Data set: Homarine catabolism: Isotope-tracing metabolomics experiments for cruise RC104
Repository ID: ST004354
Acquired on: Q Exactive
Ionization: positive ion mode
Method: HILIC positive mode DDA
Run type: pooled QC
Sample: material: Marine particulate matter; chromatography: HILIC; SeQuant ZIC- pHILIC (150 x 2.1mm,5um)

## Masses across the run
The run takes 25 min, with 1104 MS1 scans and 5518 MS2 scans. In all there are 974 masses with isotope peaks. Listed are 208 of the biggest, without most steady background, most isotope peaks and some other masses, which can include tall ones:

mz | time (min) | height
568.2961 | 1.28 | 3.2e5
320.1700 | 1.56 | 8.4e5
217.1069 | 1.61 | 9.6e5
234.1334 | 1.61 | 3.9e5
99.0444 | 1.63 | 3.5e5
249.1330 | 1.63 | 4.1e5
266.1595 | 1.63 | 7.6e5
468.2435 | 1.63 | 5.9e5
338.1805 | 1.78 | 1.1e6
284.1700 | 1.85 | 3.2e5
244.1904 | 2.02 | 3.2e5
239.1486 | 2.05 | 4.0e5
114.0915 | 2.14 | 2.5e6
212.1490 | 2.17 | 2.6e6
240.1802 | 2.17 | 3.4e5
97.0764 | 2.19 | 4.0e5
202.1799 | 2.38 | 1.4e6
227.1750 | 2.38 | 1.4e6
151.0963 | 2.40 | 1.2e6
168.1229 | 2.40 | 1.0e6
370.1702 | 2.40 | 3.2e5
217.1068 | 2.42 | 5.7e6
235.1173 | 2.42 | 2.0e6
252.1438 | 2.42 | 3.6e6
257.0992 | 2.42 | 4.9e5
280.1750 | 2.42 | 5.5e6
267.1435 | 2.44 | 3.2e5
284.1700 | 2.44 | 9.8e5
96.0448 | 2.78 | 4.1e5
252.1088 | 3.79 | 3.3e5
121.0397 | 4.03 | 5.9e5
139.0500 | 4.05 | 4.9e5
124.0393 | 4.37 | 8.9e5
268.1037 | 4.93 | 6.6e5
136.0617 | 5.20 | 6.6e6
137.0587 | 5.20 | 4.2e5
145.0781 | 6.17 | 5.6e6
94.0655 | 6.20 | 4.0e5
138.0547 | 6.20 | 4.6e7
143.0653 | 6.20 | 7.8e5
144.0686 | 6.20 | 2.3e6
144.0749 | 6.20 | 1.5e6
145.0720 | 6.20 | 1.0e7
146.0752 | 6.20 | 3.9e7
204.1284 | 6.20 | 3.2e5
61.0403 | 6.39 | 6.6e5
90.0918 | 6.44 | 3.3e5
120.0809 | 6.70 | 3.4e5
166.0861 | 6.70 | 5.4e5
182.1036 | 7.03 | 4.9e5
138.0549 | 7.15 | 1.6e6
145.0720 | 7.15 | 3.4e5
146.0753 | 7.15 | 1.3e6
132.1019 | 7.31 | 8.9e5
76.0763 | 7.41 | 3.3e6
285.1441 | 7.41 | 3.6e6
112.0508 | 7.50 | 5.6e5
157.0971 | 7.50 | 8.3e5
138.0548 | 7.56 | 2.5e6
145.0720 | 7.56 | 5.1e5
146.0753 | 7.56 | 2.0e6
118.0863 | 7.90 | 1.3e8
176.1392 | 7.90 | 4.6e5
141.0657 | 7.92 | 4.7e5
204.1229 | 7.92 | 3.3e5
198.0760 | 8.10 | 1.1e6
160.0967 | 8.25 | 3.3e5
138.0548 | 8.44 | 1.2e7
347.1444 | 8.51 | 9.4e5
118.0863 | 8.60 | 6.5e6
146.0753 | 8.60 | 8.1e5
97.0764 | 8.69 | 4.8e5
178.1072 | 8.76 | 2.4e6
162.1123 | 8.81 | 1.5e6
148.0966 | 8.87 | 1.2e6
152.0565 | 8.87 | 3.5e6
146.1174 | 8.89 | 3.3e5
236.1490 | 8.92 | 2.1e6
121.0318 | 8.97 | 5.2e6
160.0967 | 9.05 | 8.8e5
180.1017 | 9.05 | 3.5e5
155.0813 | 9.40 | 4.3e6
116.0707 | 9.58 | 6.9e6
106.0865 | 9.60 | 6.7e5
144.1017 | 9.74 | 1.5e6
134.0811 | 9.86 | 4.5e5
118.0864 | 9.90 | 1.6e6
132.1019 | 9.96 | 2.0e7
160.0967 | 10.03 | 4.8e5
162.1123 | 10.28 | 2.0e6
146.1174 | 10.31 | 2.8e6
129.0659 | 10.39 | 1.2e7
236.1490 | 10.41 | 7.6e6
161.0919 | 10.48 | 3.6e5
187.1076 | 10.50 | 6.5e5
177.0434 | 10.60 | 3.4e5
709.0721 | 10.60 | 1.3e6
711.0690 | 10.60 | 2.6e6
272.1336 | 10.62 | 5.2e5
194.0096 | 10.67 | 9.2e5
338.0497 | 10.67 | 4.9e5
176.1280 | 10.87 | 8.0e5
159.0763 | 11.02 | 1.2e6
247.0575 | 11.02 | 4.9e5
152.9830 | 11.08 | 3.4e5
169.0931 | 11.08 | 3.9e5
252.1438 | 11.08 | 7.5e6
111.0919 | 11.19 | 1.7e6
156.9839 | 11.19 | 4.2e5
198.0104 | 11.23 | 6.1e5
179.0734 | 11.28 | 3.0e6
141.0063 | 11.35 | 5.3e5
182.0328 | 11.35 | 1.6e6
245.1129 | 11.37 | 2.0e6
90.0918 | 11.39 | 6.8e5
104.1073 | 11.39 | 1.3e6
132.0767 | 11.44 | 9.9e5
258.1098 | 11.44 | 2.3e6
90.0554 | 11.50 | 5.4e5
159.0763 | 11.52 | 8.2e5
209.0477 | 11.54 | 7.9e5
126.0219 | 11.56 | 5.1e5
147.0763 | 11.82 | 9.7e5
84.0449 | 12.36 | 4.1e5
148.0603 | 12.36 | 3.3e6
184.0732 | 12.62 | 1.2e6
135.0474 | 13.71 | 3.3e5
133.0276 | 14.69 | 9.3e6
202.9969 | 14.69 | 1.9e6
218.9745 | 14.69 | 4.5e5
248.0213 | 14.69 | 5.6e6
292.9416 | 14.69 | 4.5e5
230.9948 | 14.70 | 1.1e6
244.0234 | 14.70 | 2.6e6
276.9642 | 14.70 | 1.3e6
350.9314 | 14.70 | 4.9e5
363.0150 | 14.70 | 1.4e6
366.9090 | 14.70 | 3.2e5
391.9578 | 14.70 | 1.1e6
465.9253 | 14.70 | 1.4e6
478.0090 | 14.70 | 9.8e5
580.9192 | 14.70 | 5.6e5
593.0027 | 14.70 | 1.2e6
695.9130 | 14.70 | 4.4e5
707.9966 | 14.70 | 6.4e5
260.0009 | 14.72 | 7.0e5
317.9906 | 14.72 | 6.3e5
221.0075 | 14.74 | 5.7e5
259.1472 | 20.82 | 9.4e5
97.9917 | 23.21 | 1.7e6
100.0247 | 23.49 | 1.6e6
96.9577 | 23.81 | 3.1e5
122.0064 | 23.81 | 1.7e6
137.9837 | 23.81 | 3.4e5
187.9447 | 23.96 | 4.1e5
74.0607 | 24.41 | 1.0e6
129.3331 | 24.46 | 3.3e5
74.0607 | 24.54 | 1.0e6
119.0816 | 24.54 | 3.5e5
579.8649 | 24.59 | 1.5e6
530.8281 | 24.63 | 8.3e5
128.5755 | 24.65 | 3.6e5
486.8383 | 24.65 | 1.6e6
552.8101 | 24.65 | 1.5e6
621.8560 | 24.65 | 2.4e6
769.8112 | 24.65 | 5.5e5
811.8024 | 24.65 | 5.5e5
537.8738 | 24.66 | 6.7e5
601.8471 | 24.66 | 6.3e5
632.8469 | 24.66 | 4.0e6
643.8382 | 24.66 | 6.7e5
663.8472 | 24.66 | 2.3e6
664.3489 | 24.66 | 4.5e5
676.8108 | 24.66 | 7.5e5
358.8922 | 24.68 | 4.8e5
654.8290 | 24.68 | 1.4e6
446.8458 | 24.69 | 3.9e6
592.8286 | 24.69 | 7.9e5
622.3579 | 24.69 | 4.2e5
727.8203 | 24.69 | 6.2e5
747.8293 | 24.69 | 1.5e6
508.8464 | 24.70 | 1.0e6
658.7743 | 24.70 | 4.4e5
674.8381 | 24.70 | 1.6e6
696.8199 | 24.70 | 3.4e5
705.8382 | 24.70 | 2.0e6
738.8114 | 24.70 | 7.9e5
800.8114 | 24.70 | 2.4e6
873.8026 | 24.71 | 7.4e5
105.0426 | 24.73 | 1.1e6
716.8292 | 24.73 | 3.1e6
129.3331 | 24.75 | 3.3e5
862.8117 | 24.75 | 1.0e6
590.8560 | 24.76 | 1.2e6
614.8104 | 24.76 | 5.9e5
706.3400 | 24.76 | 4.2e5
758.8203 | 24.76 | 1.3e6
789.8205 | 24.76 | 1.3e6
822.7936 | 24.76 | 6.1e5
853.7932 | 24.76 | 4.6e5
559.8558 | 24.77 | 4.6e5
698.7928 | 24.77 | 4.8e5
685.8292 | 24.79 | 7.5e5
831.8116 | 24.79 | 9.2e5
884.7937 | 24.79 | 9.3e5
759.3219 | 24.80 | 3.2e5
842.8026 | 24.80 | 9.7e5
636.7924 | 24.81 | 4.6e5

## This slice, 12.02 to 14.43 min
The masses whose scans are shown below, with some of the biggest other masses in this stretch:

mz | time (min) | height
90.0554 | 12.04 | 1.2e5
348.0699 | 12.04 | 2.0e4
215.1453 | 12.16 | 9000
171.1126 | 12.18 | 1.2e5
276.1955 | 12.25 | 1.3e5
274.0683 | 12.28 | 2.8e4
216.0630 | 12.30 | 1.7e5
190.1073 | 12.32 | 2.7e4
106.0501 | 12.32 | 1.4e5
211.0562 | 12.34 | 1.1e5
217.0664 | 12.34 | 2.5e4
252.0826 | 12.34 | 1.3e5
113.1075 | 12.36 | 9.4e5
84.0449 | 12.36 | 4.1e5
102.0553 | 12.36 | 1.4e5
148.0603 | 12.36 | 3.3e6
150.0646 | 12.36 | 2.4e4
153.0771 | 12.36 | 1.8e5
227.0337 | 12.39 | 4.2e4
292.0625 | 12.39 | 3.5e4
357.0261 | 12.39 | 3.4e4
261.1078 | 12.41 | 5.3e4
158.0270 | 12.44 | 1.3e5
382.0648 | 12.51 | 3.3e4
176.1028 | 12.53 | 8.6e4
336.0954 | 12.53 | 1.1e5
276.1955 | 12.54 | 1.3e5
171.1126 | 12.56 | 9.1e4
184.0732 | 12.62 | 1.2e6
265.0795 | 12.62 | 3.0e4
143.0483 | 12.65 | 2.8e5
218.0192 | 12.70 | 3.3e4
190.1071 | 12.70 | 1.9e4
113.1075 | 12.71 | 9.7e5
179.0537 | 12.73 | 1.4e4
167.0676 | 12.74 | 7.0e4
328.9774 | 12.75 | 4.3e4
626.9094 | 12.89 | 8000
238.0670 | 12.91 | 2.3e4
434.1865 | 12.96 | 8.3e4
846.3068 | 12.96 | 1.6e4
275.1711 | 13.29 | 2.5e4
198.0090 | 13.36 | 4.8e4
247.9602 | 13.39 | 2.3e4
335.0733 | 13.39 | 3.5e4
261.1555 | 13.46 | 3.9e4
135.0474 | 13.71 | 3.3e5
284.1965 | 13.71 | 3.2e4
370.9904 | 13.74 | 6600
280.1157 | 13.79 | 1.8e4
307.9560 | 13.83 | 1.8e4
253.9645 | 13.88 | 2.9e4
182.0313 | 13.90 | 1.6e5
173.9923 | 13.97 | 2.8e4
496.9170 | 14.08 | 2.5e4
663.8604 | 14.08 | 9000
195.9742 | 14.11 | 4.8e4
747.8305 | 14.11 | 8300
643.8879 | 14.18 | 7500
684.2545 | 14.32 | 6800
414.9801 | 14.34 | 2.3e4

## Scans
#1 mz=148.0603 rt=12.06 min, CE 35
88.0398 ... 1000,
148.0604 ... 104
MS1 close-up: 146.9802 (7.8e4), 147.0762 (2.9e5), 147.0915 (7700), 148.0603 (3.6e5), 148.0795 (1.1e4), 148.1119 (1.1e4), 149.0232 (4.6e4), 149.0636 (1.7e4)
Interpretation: Composition C5H10NO4+; not identified further. (p = 1.00).
Peak assignments: 148.0604 = precursor | 88.0398 = C3H6NO2+

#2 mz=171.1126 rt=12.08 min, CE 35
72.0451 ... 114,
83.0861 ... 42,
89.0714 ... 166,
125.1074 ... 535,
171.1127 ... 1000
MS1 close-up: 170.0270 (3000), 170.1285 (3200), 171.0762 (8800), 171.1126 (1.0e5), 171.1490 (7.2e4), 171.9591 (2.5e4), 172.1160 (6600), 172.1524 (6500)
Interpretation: C8H15N2O2+; most likely C8H14N2O2 as [M+H]+. No structure assigned. (p = 0.85).
Peak assignments: 171.1127 = precursor | 125.1074 = C7H13N2+ | 89.0714 = C3H9N2O+ | 83.0861 = C6H11+ | 72.0451 = C3H6NO+

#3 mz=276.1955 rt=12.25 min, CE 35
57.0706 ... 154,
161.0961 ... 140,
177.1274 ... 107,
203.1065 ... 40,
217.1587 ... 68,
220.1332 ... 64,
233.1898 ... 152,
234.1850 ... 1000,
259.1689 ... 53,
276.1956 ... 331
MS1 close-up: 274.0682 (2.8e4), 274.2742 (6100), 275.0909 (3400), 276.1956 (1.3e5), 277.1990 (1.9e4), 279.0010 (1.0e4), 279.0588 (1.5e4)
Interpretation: Composition C17H26NO2+; not identified further. (p = 0.93).
Peak assignments: 276.1956 = precursor | 259.1689 = C17H23O2+ | 234.1850 = C15H24NO+ | 233.1898 = C16H25O+ | 220.1332 = C13H18NO2+ | 217.1587 = C15H21O+ | 203.1065 = C13H15O2+ | 177.1274 = C12H17O+ | 161.0961 = C11H13O+ | 57.0706 = C4H9+
Possible structures for C17H25NO2 [M+H]+ (probability): 0.10 CC(C)(C)c1cc(C2CC(=O)N2)cc(C(C)(C)C)c1O (in silico) | 0.03 3-(3,5-ditert-butyl-2-hydroxyphenyl)prop-2-enamide, CC(C)(C)c1cc(C=CC(N)=O)c(O)c(C(C)(C)C)c1 | 0.87 none of these

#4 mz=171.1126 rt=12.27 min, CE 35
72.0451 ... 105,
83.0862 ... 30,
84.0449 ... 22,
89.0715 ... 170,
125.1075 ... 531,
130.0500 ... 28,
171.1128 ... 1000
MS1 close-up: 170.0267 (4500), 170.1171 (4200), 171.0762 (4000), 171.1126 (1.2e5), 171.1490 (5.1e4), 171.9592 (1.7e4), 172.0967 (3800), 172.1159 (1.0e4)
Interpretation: C8H15N2O2+; most likely C8H14N2O2 as [M+H]+. No structure assigned. (p = 0.84).
Peak assignments: 171.1128 = precursor | 125.1075 = C7H13N2+ | 89.0715 = C3H9N2O+ | 84.0449 = C4H6NO+ | 83.0862 = C6H11+ | 72.0451 = C3H6NO+

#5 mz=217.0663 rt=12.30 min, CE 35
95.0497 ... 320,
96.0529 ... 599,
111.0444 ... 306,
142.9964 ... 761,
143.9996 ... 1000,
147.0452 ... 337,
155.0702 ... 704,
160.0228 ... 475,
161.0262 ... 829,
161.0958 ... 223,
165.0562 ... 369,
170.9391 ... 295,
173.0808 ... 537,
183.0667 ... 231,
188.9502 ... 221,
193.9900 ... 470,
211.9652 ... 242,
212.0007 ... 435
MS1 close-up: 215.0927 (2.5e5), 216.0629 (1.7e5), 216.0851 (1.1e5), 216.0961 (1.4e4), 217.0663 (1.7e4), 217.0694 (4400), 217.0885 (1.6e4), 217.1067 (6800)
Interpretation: Fragments with one fitting formula: 111.0444 C6H7O2+, 95.0497 C6H7O+. The spectrum may be mixed.

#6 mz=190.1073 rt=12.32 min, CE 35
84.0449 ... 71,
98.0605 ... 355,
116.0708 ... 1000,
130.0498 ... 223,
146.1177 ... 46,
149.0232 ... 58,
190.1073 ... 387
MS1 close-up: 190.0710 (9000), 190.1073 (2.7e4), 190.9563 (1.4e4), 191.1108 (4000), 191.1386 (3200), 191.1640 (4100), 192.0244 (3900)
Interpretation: Composition C8H16NO4+; not identified further. (p = 1.00).
Peak assignments: 190.1073 = precursor | 146.1177 = C7H16NO2+ | 130.0498 = C5H8NO3+ | 116.0708 = C5H10NO2+ | 98.0605 = C5H8NO+ | 84.0449 = C4H6NO+

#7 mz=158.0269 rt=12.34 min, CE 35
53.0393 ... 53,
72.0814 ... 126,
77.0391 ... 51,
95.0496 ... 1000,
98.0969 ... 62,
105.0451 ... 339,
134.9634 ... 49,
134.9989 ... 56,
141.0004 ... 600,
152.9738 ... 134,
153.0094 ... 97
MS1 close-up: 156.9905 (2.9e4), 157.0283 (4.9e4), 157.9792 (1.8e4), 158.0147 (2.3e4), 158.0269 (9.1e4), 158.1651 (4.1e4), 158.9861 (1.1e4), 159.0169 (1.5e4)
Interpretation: Composition C6H8NO2S+; not identified further. (p = 1.00).
Peak assignments: 141.0004 = C6H5O2S+ | 95.0496 = C6H7O+ | 77.0391 = C6H5+ | 53.0393 = C4H5+

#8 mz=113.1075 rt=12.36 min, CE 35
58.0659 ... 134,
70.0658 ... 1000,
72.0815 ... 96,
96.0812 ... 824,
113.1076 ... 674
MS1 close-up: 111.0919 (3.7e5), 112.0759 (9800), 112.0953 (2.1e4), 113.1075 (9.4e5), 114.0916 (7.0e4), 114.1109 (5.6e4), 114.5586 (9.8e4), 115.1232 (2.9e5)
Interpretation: C6H13N2+; most likely C6H12N2 as [M+H]+. No structure assigned. (p = 0.96).
Peak assignments: 113.1076 = precursor | 96.0812 = C6H10N+ | 72.0815 = C4H10N+ | 70.0658 = C4H8N+ | 58.0659 = C3H8N+

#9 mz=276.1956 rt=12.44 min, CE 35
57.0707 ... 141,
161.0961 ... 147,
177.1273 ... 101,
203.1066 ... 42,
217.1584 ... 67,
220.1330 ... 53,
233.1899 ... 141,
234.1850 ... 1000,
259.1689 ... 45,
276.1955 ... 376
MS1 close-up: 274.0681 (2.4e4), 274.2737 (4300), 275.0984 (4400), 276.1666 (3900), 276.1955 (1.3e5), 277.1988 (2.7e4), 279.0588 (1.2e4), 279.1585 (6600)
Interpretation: Composition C17H26NO2+; not identified further. (p = 0.93).
Peak assignments: 276.1955 = precursor | 234.1850 = C15H24NO+ | 233.1899 = C16H25O+ | 220.1330 = C13H18NO2+ | 217.1584 = C15H21O+ | 203.1066 = C13H15O2+ | 177.1273 = C12H17O+ | 161.0961 = C11H13O+ | 57.0707 = C4H9+
Possible structures for C17H25NO2 [M+H]+ (probability): 0.10 CC(C)(C)c1cc(C2CC(=O)N2)cc(C(C)(C)C)c1O (in silico) | 0.03 3-(3,5-ditert-butyl-2-hydroxyphenyl)prop-2-enamide, CC(C)(C)c1cc(C=CC(N)=O)c(O)c(C(C)(C)C)c1 | 0.87 none of these

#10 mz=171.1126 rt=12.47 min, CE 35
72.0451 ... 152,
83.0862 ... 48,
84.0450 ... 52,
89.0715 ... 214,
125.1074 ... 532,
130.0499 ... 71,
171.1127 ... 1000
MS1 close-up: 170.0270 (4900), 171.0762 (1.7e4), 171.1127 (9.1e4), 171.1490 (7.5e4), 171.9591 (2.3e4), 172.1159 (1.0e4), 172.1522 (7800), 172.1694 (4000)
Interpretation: C8H15N2O2+; most likely C8H14N2O2 as [M+H]+. No structure assigned. (p = 0.83) The spectrum may be mixed.
Peak assignments: 171.1127 = precursor | 125.1074 = C7H13N2+ | 89.0715 = C3H9N2O+ | 84.0450 = C4H6NO+ | 83.0862 = C6H11+ | 72.0451 = C3H6NO+

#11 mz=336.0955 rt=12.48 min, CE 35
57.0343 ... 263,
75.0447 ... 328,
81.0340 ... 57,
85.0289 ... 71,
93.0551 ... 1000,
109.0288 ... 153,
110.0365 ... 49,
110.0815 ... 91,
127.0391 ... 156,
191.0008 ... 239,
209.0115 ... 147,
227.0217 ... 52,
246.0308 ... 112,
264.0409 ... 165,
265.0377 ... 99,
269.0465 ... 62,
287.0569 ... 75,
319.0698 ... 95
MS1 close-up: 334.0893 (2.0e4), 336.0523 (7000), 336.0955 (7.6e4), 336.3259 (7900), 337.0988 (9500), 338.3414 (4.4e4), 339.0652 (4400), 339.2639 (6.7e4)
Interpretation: [M+NH4]+ of C9H18O10S; a weak lead is O=S(=O)(O)CC1OC(OCC(O)CO)C(O)C(O)C1O or something close to it. (p = 0.66).
Peak assignments: 319.0698 = C9H19O10S+ | 265.0377 = C9H13O7S+ | 227.0217 = C6H11O7S+ | 209.0115 = C6H9O6S+ | 191.0008 = C6H7O5S+ | 127.0391 = C6H7O3+ | 109.0288 = C6H5O2+ | 93.0551 = C3H9O3+ | 85.0289 = C4H5O2+ | 81.0340 = C5H5O+ | 75.0447 = C3H7O2+ | 57.0343 = C3H5O+

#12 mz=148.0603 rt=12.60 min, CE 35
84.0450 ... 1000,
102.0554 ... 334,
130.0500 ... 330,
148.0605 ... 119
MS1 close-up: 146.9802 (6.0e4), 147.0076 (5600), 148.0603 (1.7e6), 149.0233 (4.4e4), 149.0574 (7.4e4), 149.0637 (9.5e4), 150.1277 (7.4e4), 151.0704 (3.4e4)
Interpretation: Neutral formula C5H9NO4 ([M+H]+); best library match glutamic acid, SMILES NC(CCC(=O)O)C(=O)O.
Peak assignments: 148.0605 = precursor | 130.0500 = C5H8NO3+ | 102.0554 = C4H8NO2+ | 84.0450 = C4H6NO+

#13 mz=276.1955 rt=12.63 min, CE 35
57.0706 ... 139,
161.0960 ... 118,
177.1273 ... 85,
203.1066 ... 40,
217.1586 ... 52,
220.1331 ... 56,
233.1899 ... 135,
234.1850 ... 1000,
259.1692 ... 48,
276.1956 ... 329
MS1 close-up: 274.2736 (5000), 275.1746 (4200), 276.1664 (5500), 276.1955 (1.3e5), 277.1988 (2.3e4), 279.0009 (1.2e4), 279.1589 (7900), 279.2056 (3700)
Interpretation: Composition C17H26NO2+; not identified further. (p = 0.93).
Peak assignments: 276.1956 = precursor | 259.1692 = C17H23O2+ | 234.1850 = C15H24NO+ | 233.1899 = C16H25O+ | 220.1331 = C13H18NO2+ | 217.1586 = C15H21O+ | 203.1066 = C13H15O2+ | 177.1273 = C12H17O+ | 161.0960 = C11H13O+ | 57.0706 = C4H9+
Possible structures for C17H25NO2 [M+H]+ (probability): 0.10 CC(C)(C)c1cc(C2CC(=O)N2)cc(C(C)(C)C)c1O (in silico) | 0.03 3-(3,5-ditert-butyl-2-hydroxyphenyl)prop-2-enamide, CC(C)(C)c1cc(C=CC(N)=O)c(O)c(C(C)(C)C)c1 | 0.87 none of these

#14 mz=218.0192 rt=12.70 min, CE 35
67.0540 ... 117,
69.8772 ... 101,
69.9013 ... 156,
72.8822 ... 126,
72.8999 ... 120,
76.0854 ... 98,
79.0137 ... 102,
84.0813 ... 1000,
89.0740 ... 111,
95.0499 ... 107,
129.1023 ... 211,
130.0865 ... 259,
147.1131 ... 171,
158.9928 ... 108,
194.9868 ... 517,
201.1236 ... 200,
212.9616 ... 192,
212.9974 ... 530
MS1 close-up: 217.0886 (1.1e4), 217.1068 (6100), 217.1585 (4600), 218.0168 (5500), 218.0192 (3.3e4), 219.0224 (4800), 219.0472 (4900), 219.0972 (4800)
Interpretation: Fragments with one fitting formula: 67.0540 C5H7+.

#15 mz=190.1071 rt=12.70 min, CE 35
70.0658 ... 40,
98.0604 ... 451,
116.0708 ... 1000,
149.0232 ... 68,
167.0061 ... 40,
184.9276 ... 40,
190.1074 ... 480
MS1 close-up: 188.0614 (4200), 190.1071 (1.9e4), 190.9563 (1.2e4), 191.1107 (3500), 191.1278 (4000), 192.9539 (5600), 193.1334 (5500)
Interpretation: Composition C8H16NO4+; not identified further. (p = 1.00).
Peak assignments: 190.1074 = precursor | 116.0708 = C5H10NO2+ | 98.0604 = C5H8NO+ | 70.0658 = C4H8N+

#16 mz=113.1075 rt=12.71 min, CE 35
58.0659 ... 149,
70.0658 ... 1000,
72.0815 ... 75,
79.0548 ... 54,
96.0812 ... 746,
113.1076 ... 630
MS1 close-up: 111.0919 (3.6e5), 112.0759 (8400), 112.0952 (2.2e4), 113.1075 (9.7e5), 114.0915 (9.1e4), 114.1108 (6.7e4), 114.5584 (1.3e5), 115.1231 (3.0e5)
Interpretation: C6H13N2+; most likely C6H12N2 as [M+H]+. No structure assigned. (p = 0.96).
Peak assignments: 113.1076 = precursor | 96.0812 = C6H10N+ | 72.0815 = C4H10N+ | 70.0658 = C4H8N+ | 58.0659 = C3H8N+

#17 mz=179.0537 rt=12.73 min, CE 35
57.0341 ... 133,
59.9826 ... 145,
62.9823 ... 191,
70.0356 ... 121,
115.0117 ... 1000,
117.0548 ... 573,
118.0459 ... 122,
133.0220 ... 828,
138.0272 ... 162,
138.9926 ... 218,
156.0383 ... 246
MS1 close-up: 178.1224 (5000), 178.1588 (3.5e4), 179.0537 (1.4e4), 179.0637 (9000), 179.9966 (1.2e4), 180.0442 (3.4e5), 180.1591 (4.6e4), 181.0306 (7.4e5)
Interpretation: Fragments with one fitting formula: 117.0548 C5H9O3+, 57.0341 C3H5O+.

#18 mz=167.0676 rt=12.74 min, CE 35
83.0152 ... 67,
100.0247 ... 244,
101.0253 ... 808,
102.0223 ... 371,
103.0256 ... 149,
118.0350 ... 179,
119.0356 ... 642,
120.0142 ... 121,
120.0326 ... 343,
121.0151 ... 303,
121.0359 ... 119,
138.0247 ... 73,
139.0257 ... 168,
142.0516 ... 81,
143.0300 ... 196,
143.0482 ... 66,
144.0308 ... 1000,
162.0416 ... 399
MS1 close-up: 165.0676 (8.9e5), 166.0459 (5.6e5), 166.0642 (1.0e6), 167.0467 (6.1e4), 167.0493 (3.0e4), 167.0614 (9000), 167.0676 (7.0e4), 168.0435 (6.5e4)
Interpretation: Fragments with one fitting formula: 119.0356 C5H3N4+. The spectrum may be mixed.

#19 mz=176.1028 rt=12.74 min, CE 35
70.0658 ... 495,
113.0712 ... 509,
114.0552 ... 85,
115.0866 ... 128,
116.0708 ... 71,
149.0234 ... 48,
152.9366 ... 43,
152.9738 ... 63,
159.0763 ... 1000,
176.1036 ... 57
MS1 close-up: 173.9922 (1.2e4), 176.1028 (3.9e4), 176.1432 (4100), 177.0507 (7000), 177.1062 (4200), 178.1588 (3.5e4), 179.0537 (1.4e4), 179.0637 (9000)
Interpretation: Neutral formula C6H13N3O3 ([M+H]+); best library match Citrulline, SMILES NC(=O)NCCCC(N)C(=O)O.
Peak assignments: 176.1036 = precursor | 159.0763 = C6H11N2O3+ | 116.0708 = C5H10NO2+ (piece *CCCC(N)C(=O)O) | 115.0866 = C5H11N2O+ | 114.0552 = C5H8NO2+ | 113.0712 = C5H9N2O+ | 70.0658 = C4H8N+

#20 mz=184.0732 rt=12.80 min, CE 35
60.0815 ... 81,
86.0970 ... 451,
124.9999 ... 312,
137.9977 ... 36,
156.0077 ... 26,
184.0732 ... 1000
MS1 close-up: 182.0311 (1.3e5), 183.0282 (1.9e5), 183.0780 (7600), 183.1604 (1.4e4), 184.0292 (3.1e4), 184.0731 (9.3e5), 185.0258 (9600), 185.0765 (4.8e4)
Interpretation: Composition C5H15NO4P+; not identified further. (p = 1.00). Class: Organonitrogen compounds.
Peak assignments: 184.0732 = precursor | 124.9999 = C2H6O4P+ | 86.0970 = C5H12N+ | 60.0815 = C3H10N+

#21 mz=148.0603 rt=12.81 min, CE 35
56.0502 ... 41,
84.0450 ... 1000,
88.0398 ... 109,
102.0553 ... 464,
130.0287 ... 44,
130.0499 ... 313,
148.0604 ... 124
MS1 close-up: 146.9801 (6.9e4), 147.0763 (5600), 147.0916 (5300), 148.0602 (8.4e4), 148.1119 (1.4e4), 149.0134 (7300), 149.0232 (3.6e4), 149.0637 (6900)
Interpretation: [M+H]+ of C5H9NO4: glutamic acid, NC(CCC(=O)O)C(=O)O. (p = 0.92).
Peak assignments: 148.0604 = precursor | 130.0499 = C5H8NO3+ | 102.0553 = C4H8NO2+ | 88.0398 = C3H6NO2+ | 84.0450 = C4H6NO+ | 56.0502 = C3H6N+
Possible structures for C5H9NO4 [M+H]+ (probability): 0.92 glutamic acid, NC(CCC(=O)O)C(=O)O | 0.08 none of these

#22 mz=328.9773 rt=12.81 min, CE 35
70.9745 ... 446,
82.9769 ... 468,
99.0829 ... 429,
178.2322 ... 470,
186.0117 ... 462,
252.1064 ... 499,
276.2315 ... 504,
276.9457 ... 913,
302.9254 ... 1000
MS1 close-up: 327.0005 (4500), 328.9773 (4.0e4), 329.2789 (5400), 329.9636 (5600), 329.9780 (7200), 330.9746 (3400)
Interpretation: Likely inorganic or metal-containing ion. This scan alone may not settle the call. (p = 0.78)

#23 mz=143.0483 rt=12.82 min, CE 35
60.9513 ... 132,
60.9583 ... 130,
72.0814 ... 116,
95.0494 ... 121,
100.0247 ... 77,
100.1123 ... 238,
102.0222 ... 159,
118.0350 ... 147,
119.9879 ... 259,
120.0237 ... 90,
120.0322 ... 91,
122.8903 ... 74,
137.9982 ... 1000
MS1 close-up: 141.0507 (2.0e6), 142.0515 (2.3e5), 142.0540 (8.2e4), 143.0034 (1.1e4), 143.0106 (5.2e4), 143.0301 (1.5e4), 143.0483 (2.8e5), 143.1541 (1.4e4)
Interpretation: Fragments with one fitting formula: 95.0494 C6H7O+.

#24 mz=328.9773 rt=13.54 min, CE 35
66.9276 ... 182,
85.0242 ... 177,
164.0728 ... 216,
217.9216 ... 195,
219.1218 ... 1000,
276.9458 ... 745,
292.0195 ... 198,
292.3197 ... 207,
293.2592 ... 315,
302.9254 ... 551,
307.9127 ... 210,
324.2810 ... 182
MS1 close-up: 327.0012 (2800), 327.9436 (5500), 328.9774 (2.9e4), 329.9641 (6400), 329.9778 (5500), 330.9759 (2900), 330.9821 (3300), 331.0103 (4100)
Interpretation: Likely inorganic or metal-containing ion. This scan alone may not settle the call. (p = 0.78)

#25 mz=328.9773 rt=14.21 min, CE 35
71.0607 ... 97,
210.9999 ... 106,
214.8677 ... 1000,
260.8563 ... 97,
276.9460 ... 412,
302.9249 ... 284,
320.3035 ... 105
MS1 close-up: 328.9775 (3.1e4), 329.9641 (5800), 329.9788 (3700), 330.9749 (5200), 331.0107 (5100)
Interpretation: Likely inorganic or metal-containing ion. (p = 0.80)

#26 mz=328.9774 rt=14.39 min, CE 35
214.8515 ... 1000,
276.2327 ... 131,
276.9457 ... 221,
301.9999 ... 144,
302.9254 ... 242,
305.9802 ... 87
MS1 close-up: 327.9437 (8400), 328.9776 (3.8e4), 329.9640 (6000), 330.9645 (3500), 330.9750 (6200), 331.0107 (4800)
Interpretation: Likely inorganic or metal-containing ion. This scan alone may not settle the call. (p = 0.78)

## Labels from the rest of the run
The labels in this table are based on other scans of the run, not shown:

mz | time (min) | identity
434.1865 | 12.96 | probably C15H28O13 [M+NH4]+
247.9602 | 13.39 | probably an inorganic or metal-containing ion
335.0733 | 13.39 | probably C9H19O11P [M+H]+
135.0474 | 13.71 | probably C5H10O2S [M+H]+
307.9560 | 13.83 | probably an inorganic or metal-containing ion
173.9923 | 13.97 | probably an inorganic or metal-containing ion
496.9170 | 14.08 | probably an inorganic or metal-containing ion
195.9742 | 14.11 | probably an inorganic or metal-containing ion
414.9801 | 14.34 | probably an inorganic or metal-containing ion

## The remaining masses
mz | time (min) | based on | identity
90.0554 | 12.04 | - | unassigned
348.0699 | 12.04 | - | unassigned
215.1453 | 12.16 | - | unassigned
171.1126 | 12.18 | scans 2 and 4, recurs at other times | probably C8H14N2O2 [M+H]+ (perhaps background, or a peak's tail)
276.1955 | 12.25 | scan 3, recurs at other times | C17H26NO2+ (perhaps background, or a peak's tail)
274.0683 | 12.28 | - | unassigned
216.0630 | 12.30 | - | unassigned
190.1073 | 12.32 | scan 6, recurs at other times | C8H16NO4+ (perhaps background, or a peak's tail)
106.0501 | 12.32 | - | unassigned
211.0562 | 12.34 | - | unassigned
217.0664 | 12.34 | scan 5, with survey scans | probably an isotope peak of 216.0630
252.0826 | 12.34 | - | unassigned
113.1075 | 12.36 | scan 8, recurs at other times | probably C6H12N2 [M+H]+ (perhaps background, or a peak's tail)
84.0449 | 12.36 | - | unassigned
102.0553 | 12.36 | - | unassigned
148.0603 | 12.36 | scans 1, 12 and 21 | putatively glutamic acid, C5H9NO4 [M+H]+
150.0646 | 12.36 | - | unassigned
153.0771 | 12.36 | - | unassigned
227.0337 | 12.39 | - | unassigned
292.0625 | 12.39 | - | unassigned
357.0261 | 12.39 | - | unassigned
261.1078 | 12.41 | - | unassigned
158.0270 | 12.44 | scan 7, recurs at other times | C6H8NO2S+ (perhaps background, or a peak's tail)
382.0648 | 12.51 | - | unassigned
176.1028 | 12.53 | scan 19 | putatively Citrulline, C6H13N3O3 [M+H]+
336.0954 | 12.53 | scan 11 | tentatively O=S(=O)(O)CC1OC(OCC(O)CO)C(O)C(O)C1O or an isomer, C9H18O10S [M+NH4]+
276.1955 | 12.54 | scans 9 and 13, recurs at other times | C17H26NO2+ (perhaps background, or a peak's tail)
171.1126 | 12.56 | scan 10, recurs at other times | probably C8H14N2O2 [M+H]+ (the spectrum may be mixed) (perhaps background, or a peak's tail)
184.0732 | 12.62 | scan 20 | C5H15NO4P+
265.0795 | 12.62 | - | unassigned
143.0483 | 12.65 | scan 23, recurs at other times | unassigned (perhaps background, or a peak's tail)
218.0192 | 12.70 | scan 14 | unassigned
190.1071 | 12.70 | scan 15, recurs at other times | C8H16NO4+ (perhaps background, or a peak's tail)
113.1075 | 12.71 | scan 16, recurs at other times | probably C6H12N2 [M+H]+ (perhaps background, or a peak's tail)
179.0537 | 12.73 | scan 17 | unassigned
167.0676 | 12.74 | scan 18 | unassigned
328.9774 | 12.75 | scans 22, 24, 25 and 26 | probably an inorganic or metal-containing ion
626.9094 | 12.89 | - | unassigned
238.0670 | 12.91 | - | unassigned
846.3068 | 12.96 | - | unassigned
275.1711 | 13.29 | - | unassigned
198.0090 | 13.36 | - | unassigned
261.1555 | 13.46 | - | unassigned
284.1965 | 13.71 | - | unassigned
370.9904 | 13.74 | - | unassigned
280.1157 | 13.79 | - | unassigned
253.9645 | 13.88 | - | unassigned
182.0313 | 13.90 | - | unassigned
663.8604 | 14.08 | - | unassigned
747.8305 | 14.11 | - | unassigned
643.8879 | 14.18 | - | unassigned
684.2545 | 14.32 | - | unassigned